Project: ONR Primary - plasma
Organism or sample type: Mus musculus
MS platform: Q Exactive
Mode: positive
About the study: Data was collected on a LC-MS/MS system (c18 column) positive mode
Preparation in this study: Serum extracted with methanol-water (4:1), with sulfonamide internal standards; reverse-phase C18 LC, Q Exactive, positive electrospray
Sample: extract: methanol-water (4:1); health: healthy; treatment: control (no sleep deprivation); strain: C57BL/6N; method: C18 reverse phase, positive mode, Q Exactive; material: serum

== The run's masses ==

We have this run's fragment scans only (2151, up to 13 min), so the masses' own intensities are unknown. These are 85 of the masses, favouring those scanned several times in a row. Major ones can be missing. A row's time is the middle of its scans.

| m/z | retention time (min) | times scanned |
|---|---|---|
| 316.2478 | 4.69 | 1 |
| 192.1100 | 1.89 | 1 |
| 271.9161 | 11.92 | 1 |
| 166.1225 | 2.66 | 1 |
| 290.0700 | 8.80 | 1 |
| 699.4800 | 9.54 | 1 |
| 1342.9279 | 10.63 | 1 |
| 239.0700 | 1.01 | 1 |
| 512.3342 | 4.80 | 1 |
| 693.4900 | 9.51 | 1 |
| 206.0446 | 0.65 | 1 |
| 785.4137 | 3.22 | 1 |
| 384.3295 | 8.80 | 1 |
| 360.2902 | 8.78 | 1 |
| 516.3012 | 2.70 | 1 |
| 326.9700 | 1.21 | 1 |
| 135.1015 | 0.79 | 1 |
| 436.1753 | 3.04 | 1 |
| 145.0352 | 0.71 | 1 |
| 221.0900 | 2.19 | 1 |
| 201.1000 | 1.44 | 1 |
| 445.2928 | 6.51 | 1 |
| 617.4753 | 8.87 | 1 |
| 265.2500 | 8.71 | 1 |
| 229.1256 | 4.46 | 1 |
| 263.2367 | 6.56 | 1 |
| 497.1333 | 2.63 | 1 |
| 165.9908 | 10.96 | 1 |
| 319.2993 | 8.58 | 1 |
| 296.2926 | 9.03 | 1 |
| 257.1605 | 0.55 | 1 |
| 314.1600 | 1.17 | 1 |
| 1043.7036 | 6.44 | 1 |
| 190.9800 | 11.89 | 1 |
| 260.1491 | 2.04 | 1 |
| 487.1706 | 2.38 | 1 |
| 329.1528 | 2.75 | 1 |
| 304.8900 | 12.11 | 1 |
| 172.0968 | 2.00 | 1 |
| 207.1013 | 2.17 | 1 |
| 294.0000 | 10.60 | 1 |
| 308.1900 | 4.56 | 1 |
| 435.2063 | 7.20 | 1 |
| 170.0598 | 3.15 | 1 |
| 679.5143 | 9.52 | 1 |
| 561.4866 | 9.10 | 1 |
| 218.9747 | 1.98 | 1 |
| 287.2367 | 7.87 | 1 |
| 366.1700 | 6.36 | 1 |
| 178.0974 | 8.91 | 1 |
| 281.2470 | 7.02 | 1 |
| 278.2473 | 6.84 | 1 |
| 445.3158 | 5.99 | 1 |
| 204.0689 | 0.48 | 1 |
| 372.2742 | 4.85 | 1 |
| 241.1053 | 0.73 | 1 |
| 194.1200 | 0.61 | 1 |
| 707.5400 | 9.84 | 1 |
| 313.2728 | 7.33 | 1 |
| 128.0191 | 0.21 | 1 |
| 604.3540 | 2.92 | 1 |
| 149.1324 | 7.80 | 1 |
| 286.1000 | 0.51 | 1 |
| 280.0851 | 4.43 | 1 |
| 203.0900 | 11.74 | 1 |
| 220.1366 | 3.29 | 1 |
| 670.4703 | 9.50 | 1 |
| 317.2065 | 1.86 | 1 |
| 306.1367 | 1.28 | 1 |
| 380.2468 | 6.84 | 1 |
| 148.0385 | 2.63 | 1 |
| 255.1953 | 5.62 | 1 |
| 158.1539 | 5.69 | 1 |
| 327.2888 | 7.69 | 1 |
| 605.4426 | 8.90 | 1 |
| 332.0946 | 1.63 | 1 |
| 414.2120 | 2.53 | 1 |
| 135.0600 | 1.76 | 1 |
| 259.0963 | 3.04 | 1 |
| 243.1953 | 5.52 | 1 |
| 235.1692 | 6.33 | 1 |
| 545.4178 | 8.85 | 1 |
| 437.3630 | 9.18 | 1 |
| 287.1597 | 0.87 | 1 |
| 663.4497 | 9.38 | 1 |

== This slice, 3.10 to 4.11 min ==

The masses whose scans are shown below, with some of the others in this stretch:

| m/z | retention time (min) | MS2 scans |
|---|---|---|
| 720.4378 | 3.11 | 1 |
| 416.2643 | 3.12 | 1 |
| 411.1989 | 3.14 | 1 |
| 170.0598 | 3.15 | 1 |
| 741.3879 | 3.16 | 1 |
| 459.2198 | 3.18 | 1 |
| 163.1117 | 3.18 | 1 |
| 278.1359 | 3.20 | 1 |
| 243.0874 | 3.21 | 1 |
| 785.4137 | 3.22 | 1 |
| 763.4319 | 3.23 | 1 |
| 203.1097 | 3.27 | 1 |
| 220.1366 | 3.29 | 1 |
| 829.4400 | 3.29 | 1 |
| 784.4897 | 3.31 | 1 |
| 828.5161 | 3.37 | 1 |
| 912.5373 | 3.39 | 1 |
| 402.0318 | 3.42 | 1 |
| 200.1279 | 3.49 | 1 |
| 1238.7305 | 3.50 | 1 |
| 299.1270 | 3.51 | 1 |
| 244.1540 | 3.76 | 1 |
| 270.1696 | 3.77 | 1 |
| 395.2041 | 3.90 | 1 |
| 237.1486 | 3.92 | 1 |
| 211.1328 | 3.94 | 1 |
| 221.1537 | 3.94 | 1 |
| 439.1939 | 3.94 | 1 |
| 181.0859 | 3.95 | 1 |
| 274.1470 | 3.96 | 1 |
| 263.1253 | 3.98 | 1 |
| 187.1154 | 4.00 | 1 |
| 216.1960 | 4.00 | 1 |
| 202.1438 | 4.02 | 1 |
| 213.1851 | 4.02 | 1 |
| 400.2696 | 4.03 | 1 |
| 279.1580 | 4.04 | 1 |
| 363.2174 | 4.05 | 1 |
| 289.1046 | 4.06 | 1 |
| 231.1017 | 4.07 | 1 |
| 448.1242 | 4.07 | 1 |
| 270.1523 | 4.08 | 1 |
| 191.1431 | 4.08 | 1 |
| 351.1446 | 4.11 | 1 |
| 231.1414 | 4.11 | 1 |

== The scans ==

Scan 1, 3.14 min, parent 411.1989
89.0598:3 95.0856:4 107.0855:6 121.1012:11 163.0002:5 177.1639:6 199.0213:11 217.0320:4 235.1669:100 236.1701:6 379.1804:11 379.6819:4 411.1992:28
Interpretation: C19H32NaO8+; most likely C19H32O8 as [M+Na]+. No structure assigned. Confidence 0.96.
Assigned peaks: m/z 411.1992 C19H32NaO8+ (precursor) | m/z 235.1669 C13H24NaO2+ | m/z 217.0320 C6H10NaO7+ | m/z 199.0213 C6H8NaO6+ | m/z 177.1639 C13H21+ | m/z 163.0002 C6H4NaO4+ | m/z 121.1012 C9H13+ | m/z 107.0855 C8H11+ | m/z 95.0856 C7H11+

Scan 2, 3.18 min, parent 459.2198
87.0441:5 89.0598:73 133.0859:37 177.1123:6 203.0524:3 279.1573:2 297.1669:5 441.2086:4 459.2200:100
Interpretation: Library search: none. Tentative formulas, best first: C20H36NaO10+, score 0.54. If right, neutral C20H36O10, [M+Na]+. Assuming C20H36NaO10+: peaks explained: 441.2086 C20H34NaO9+, 297.1669 C14H26NaO5+, 177.1123 C8H17O4+, 133.0859 C6H13O3+, 89.0598 C4H9O2+, 87.0441 C4H7O2+.

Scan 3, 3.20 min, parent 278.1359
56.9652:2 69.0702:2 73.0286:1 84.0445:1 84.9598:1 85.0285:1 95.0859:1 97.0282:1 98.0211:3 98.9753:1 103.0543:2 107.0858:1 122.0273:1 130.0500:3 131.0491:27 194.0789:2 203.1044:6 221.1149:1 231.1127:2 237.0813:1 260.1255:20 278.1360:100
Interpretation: Best ion formula, uncertain: C13H21NNaO4+. Confidence 0.64.
Assigned peaks: m/z 278.1360 C13H21NNaO4+ (precursor) | m/z 260.1255 C13H19NNaO3+ | m/z 221.1149 C11H18NaO3+ | m/z 203.1044 C11H16NaO2+ | m/z 194.0789 C8H13NNaO3+ | m/z 131.0491 C9H7O+ | m/z 130.0500 C5H8NO3+ | m/z 107.0858 C8H11+ | m/z 103.0543 C8H7+ | m/z 98.0211 C2H5NNaO2+ | m/z 97.0282 C5H5O2+ | m/z 85.0285 C4H5O2+ | m/z 84.0445 C4H6NO+ | m/z 73.0286 C3H5O2+ | m/z 69.0702 C5H9+

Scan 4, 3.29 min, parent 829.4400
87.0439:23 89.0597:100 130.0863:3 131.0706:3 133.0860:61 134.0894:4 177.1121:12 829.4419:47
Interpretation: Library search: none. Formula: undetermined. Low-mass fragments fit 133.0860 C6H13O3+, 89.0597 C4H9O2+, 87.0439 C4H7O2+.

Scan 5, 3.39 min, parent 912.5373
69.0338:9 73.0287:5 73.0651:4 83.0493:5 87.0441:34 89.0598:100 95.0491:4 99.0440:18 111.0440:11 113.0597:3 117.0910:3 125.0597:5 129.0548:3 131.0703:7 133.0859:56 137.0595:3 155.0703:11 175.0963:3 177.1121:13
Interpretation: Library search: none. Formula: undetermined. Low-mass fragments fit 155.0703 C8H11O3+, 133.0859 C6H13O3+, 131.0703 C6H11O3+, 125.0597 C7H9O2+, 111.0440 C6H7O2+, 99.0440 C5H7O2+, 89.0598 C4H9O2+, 87.0441 C4H7O2+, 83.0493 C5H7O+, 73.0287 C3H5O2+, 69.0338 C4H5O+.

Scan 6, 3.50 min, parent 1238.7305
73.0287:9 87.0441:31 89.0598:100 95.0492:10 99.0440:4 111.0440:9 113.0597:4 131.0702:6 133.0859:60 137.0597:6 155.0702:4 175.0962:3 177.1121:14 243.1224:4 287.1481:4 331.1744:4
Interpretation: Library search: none. Formula: undetermined. Low-mass fragments fit 133.0859 C6H13O3+, 131.0702 C6H11O3+, 111.0440 C6H7O2+, 95.0492 C6H7O+, 89.0598 C4H9O2+, 87.0441 C4H7O2+, 73.0287 C3H5O2+.

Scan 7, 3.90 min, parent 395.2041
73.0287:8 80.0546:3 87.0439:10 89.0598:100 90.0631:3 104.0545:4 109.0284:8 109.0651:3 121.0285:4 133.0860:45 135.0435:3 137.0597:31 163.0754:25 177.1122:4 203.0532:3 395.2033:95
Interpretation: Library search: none. Tentative formulas, best first: C19H32NaO7+, score 0.21. Low-mass fragments fit 133.0860 C6H13O3+, 109.0284 C6H5O2+, 89.0598 C4H9O2+, 87.0439 C4H7O2+, 73.0287 C3H5O2+.

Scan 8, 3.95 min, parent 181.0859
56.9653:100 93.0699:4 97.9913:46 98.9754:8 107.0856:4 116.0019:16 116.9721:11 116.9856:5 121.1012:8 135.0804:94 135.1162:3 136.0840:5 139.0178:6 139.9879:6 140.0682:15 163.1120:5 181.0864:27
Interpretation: C10H13O3+; most likely C10H12O3 as [M+H]+. No structure assigned. Some main peaks are unassigned, so the spectrum may be mixed.

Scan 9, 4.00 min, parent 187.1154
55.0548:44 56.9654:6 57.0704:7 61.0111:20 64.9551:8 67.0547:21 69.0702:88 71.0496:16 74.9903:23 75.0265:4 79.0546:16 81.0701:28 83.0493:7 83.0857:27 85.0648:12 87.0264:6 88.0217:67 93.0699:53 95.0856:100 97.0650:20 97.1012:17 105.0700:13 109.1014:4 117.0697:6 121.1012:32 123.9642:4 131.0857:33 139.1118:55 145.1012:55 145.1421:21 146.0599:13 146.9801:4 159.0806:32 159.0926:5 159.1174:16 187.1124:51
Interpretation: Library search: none. Formula: undetermined. Mass differences fit CH4S to 139.1118. Low-mass fragments fit 139.1118 C9H15O+, 97.1012 C7H13+, 97.0650 C6H9O+, 95.0856 C7H11+, 85.0648 C5H9O+, 83.0857 C6H11+, 83.0493 C5H7O+, 81.0701 C6H9+, 71.0496 C4H7O+, 69.0702 C5H9+, 67.0547 C5H7+, 57.0704 C4H9+, 55.0548 C4H7+.

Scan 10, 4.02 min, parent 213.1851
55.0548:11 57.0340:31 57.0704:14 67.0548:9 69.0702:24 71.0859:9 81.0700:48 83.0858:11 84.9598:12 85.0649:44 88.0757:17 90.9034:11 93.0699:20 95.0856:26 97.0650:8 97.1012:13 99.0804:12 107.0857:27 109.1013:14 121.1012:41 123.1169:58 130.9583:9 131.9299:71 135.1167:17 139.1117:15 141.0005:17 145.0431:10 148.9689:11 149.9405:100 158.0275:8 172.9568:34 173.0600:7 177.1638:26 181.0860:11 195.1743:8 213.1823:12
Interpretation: C13H25O2+; most likely C13H24O2 as [M+H]+. No structure assigned. Confidence 0.82.
Assigned peaks: m/z 195.1743 C13H23O+ | m/z 177.1638 C13H21+ | m/z 139.1117 C9H15O+ | m/z 135.1167 C10H15+ | m/z 123.1169 C9H15+ | m/z 109.1013 C8H13+ | m/z 107.0857 C8H11+ | m/z 99.0804 C6H11O+ | m/z 97.1012 C7H13+ | m/z 97.0650 C6H9O+ | m/z 95.0856 C7H11+ | m/z 93.0699 C7H9+ | m/z 85.0649 C5H9O+ | m/z 83.0858 C6H11+ | m/z 81.0700 C6H9+ | m/z 71.0859 C5H11+ | m/z 69.0702 C5H9+ | m/z 67.0548 C5H7+ | m/z 57.0704 C4H9+ | m/z 57.0340 C3H5O+ | m/z 55.0548 C4H7+

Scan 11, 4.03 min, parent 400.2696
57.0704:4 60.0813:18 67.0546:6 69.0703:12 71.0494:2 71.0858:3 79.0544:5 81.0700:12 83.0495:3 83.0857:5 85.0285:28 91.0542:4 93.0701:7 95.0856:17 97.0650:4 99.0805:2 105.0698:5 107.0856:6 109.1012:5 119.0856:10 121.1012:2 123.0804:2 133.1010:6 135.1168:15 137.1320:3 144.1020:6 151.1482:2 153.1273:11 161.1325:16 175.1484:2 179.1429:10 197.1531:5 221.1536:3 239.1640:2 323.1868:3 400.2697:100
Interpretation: Fragments are those of a acylcarnitine. Mass fits CAR 14:2;O2, C21H37NO6, as [M+H]+. The places of the oxygens and of any double bond are not determined.
Assigned peaks: m/z 400.2697 C21H38NO6+ (precursor) | m/z 239.1640 C14H23O3+ | m/z 221.1536 C14H21O2+ | m/z 197.1531 C12H21O2+ | m/z 179.1429 C12H19O+ | m/z 175.1484 C13H19+ | m/z 161.1325 C12H17+ | m/z 153.1273 C10H17O+ | m/z 151.1482 C11H19+ | m/z 144.1020 C7H14NO2+ | m/z 137.1320 C10H17+ | m/z 135.1168 C10H15+ | m/z 133.1010 C10H13+ | m/z 123.0804 C8H11O+ | m/z 121.1012 C9H13+ | m/z 119.0856 C9H11+ | m/z 109.1012 C8H13+ | m/z 107.0856 C8H11+ | m/z 105.0698 C8H9+ | m/z 99.0805 C6H11O+ | m/z 97.0650 C6H9O+ | m/z 95.0856 C7H11+ | m/z 93.0701 C7H9+ | m/z 91.0542 C7H7+ | m/z 85.0285 C4H5O2+ | m/z 83.0857 C6H11+ | m/z 83.0495 C5H7O+ | m/z 81.0700 C6H9+ | m/z 79.0544 C6H7+ | m/z 71.0858 C5H11+ | m/z 71.0494 C4H7O+ | m/z 69.0703 C5H9+ | m/z 67.0546 C5H7+ | m/z 60.0813 C3H10N+ | m/z 57.0704 C4H9+

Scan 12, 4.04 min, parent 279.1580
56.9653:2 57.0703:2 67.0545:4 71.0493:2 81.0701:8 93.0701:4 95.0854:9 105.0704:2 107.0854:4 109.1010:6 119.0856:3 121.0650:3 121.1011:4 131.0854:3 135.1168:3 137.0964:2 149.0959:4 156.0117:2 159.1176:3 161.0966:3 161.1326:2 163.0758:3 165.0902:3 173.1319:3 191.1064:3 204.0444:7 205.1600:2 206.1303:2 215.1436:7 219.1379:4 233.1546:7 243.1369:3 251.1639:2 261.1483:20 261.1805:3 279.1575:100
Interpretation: Best ion formula, uncertain: C16H23O4+. Confidence 0.55.
Assigned peaks: m/z 279.1575 C16H23O4+ (precursor) | m/z 261.1483 C16H21O3+ | m/z 251.1639 C15H23O3+ | m/z 233.1546 C15H21O2+ | m/z 219.1379 C14H19O2+ | m/z 215.1436 C15H19O+ | m/z 206.1303 C13H18O2+• | m/z 191.1064 C12H15O2+ | m/z 173.1319 C13H17+ | m/z 165.0902 C10H13O2+ | m/z 163.0758 C10H11O2+ | m/z 161.1326 C12H17+ | m/z 161.0966 C11H13O+ | m/z 159.1176 C12H15+ | m/z 149.0959 C10H13O+ | m/z 137.0964 C9H13O+ | m/z 135.1168 C10H15+ | m/z 131.0854 C10H11+ | m/z 121.1011 C9H13+ | m/z 121.0650 C8H9O+ | m/z 119.0856 C9H11+ | m/z 109.1010 C8H13+ | m/z 107.0854 C8H11+ | m/z 105.0704 C8H9+ | m/z 95.0854 C7H11+ | m/z 93.0701 C7H9+ | m/z 81.0701 C6H9+ | m/z 71.0493 C4H7O+ | m/z 67.0545 C5H7+ | m/z 57.0703 C4H9+

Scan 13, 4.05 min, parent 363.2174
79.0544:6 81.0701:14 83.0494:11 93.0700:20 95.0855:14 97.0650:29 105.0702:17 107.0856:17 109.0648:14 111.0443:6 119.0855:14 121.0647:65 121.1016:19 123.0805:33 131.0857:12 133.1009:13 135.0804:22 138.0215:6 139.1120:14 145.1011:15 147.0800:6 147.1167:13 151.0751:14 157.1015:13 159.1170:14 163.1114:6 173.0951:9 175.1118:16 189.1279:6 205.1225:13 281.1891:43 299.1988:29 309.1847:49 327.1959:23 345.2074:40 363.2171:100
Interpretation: C21H31O5+; most likely C21H30O5 as [M+H]+. No structure assigned. Confidence 0.97. Class: Steroids and steroid derivatives.
Assigned peaks: m/z 363.2171 C21H31O5+ (precursor) | m/z 327.1959 C21H27O3+ | m/z 309.1847 C21H25O2+ | m/z 281.1891 C20H25O+ | m/z 205.1225 C13H17O2+ | m/z 189.1279 C13H17O+ | m/z 175.1118 C12H15O+ | m/z 173.0951 C12H13O+ | m/z 163.1114 C11H15O+ | m/z 159.1170 C12H15+ | m/z 157.1015 C12H13+ | m/z 151.0751 C9H11O2+ | m/z 147.1167 C11H15+ | m/z 147.0800 C10H11O+ | m/z 145.1011 C11H13+ | m/z 139.1120 C9H15O+ | m/z 135.0804 C9H11O+ | m/z 133.1009 C10H13+ | m/z 131.0857 C10H11+ | m/z 123.0805 C8H11O+ | m/z 121.1016 C9H13+ | m/z 121.0647 C8H9O+ | m/z 119.0855 C9H11+ | m/z 111.0443 C6H7O2+ | m/z 109.0648 C7H9O+ | m/z 107.0856 C8H11+ | m/z 105.0702 C8H9+ | m/z 97.0650 C6H9O+ | m/z 95.0855 C7H11+ | m/z 93.0700 C7H9+ | m/z 83.0494 C5H7O+ | m/z 81.0701 C6H9+ | m/z 79.0544 C6H7+
Structure candidates for C21H30O5 [M+H]+, most likely first: 18-hydroxycorticosterone, CC12CCC(=O)C=C1CCC1C2C(O)CC2(CO)C(C(=O)CO)CCC12 (24%) | CC12CCC(=O)C=C1CCC1C2C(O)CC2(C)C(C(O)C(=O)O)CCC12 (12%) | CC12CCC(=O)C=C1CCC1C3CCC(O)(C(=O)CO)C3(C)CCC12O (11%) | Hydrocortisone, CC12CCC(=O)C=C1CCC1C2C(O)CC2(C)C1CCC2(O)C(=O)CO (9%) | 6-Hydroxycorticosterone, CC12CCC(=O)C=C1C(O)CC1C2C(O)CC2(C)C(C(=O)CO)CCC12 (6%) | something else (38%)

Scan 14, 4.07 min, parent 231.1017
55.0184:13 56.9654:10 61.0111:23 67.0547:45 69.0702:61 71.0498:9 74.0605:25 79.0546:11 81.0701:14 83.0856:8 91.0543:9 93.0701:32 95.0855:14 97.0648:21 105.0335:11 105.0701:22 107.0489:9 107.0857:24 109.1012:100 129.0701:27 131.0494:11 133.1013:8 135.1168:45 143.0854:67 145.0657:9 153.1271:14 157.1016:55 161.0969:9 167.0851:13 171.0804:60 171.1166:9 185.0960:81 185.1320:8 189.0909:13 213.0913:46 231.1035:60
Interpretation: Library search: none. Formula: undetermined. Mass differences fit H2O to 213.0913, CH2O2 to 185.0960, C2H4O2 to 171.0804, C2H2O3 to 157.1016. Low-mass fragments fit 171.1166 C13H15+, 157.1016 C12H13+, 153.1271 C10H17O+, 143.0854 C11H11+, 133.1013 C10H13+, 129.0701 C10H9+, 109.1012 C8H13+, 107.0857 C8H11+, 107.0489 C7H7O+, 105.0701 C8H9+, 97.0648 C6H9O+, 95.0855 C7H11+, 93.0701 C7H9+, 91.0543 C7H7+, 83.0856 C6H11+, 81.0701 C6H9+, 79.0546 C6H7+, 74.0605 C3H8NO+, 69.0702 C5H9+, 67.0547 C5H7+, 55.0184 C3H3O+.

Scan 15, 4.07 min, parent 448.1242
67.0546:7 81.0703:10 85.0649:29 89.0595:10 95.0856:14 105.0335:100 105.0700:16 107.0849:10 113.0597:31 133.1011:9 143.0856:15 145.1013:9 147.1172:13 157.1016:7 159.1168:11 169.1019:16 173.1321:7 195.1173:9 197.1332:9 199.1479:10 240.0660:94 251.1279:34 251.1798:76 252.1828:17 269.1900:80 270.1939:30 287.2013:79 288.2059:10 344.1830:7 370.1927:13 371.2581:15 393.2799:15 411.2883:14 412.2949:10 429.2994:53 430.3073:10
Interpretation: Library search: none. Formula: undetermined. Low-mass fragments fit 173.1321 C13H17+, 159.1168 C12H15+, 157.1016 C12H13+, 147.1172 C11H15+, 145.1013 C11H13+, 143.0856 C11H11+, 133.1011 C10H13+, 113.0597 C6H9O2+, 107.0849 C8H11+, 105.0700 C8H9+, 95.0856 C7H11+, 89.0595 C4H9O2+, 85.0649 C5H9O+, 81.0703 C6H9+, 67.0546 C5H7+.

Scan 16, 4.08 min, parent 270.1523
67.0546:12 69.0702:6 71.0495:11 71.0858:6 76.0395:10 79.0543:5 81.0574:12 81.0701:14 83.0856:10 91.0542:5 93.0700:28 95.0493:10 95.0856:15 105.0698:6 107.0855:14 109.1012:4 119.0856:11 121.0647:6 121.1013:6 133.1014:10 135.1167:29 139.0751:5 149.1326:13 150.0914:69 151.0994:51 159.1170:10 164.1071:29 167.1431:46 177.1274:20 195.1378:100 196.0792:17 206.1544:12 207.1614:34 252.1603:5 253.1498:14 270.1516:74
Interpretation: Best ion formula, uncertain: C14H24NO2S+. Confidence 0.67.
Assigned peaks: m/z 270.1516 C14H24NO2S+ (precursor) | m/z 253.1498 C14H23NOS+• | m/z 207.1614 C13H21NO+• | m/z 206.1544 C13H20NO+ | m/z 196.0792 C10H14NOS+ | m/z 195.1378 C12H19O2+ | m/z 177.1274 C12H17O+ | m/z 167.1431 C11H19O+ | m/z 164.1071 C10H14NO+ | m/z 159.1170 C12H15+ | m/z 151.0994 C9H13NO+• | m/z 150.0914 C9H12NO+ | m/z 149.1326 C11H17+ | m/z 139.0751 C8H11O2+ | m/z 135.1167 C10H15+ | m/z 133.1014 C10H13+ | m/z 121.1013 C9H13+ | m/z 121.0647 C8H9O+ | m/z 119.0856 C9H11+ | m/z 109.1012 C8H13+ | m/z 107.0855 C8H11+ | m/z 105.0698 C8H9+ | m/z 95.0856 C7H11+ | m/z 95.0493 C6H7O+ | m/z 93.0700 C7H9+ | m/z 91.0542 C7H7+ | m/z 83.0856 C6H11+ | m/z 81.0701 C6H9+ | m/z 79.0543 C6H7+ | m/z 76.0395 C2H6NO2+ | m/z 71.0858 C5H11+ | m/z 71.0495 C4H7O+ | m/z 69.0702 C5H9+ | m/z 67.0546 C5H7+

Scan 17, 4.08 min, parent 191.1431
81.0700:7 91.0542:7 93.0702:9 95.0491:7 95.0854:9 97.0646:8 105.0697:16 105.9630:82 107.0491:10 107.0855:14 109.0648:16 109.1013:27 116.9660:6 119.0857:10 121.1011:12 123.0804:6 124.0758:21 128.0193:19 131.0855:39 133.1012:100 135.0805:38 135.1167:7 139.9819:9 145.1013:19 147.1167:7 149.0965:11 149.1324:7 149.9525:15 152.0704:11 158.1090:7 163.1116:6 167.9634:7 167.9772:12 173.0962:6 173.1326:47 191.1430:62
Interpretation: The ion is C13H19O+. Confidence 1.00.
Assigned peaks: m/z 191.1430 C13H19O+ (precursor) | m/z 173.1326 C13H17+ | m/z 163.1116 C11H15O+ | m/z 149.1324 C11H17+ | m/z 149.0965 C10H13O+ | m/z 147.1167 C11H15+ | m/z 145.1013 C11H13+ | m/z 135.1167 C10H15+ | m/z 135.0805 C9H11O+ | m/z 133.1012 C10H13+ | m/z 131.0855 C10H11+ | m/z 123.0804 C8H11O+ | m/z 121.1011 C9H13+ | m/z 119.0857 C9H11+ | m/z 109.1013 C8H13+ | m/z 109.0648 C7H9O+ | m/z 107.0855 C8H11+ | m/z 107.0491 C7H7O+ | m/z 105.0697 C8H9+ | m/z 97.0646 C6H9O+ | m/z 95.0854 C7H11+ | m/z 95.0491 C6H7O+ | m/z 93.0702 C7H9+ | m/z 91.0542 C7H7+ | m/z 81.0700 C6H9+

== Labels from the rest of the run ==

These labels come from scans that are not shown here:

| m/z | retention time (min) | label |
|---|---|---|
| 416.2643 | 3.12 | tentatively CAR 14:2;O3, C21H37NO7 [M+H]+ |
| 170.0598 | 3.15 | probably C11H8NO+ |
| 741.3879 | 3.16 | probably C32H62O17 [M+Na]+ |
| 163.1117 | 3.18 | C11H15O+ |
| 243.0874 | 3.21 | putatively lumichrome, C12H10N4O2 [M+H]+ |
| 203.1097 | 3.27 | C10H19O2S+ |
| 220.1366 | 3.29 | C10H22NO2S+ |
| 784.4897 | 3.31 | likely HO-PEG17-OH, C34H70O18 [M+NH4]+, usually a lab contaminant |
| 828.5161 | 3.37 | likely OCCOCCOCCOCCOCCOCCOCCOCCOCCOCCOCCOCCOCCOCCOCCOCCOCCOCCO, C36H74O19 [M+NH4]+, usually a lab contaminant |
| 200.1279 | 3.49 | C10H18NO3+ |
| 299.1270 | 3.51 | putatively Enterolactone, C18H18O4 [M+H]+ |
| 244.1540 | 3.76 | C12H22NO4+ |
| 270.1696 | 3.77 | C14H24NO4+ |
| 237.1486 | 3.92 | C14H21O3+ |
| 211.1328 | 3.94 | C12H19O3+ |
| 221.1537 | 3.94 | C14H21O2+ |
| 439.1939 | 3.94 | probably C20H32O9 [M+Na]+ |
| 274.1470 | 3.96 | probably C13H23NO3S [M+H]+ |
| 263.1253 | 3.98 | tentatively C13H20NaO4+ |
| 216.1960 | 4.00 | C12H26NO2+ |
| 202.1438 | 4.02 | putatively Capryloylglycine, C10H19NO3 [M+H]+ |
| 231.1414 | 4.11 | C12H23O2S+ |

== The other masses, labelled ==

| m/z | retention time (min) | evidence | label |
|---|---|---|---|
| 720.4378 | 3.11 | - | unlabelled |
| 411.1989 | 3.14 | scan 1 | probably C19H32O8 [M+Na]+ |
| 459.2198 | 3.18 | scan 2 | unlabelled |
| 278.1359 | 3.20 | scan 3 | tentatively C13H21NNaO4+ |
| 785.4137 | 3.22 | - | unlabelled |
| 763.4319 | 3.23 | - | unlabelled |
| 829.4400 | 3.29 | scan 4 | unlabelled |
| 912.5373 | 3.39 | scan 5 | unlabelled |
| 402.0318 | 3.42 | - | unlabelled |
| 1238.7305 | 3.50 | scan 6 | unlabelled |
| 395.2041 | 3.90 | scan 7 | unlabelled |
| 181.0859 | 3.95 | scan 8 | probably C10H12O3 [M+H]+ (the spectrum may be mixed) |
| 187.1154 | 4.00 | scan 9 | unlabelled |
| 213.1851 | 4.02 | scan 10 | probably C13H24O2 [M+H]+ |
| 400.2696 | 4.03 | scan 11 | CAR 14:2;O2, C21H37NO6 [M+H]+ |
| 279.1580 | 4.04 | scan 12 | tentatively C16H23O4+ |
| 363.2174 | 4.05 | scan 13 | probably C21H30O5 [M+H]+ |
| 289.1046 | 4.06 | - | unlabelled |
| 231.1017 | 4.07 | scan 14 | unlabelled |
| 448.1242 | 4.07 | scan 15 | unlabelled |
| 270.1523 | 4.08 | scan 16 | tentatively C14H24NO2S+ |
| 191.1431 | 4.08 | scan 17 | C13H19O+ |
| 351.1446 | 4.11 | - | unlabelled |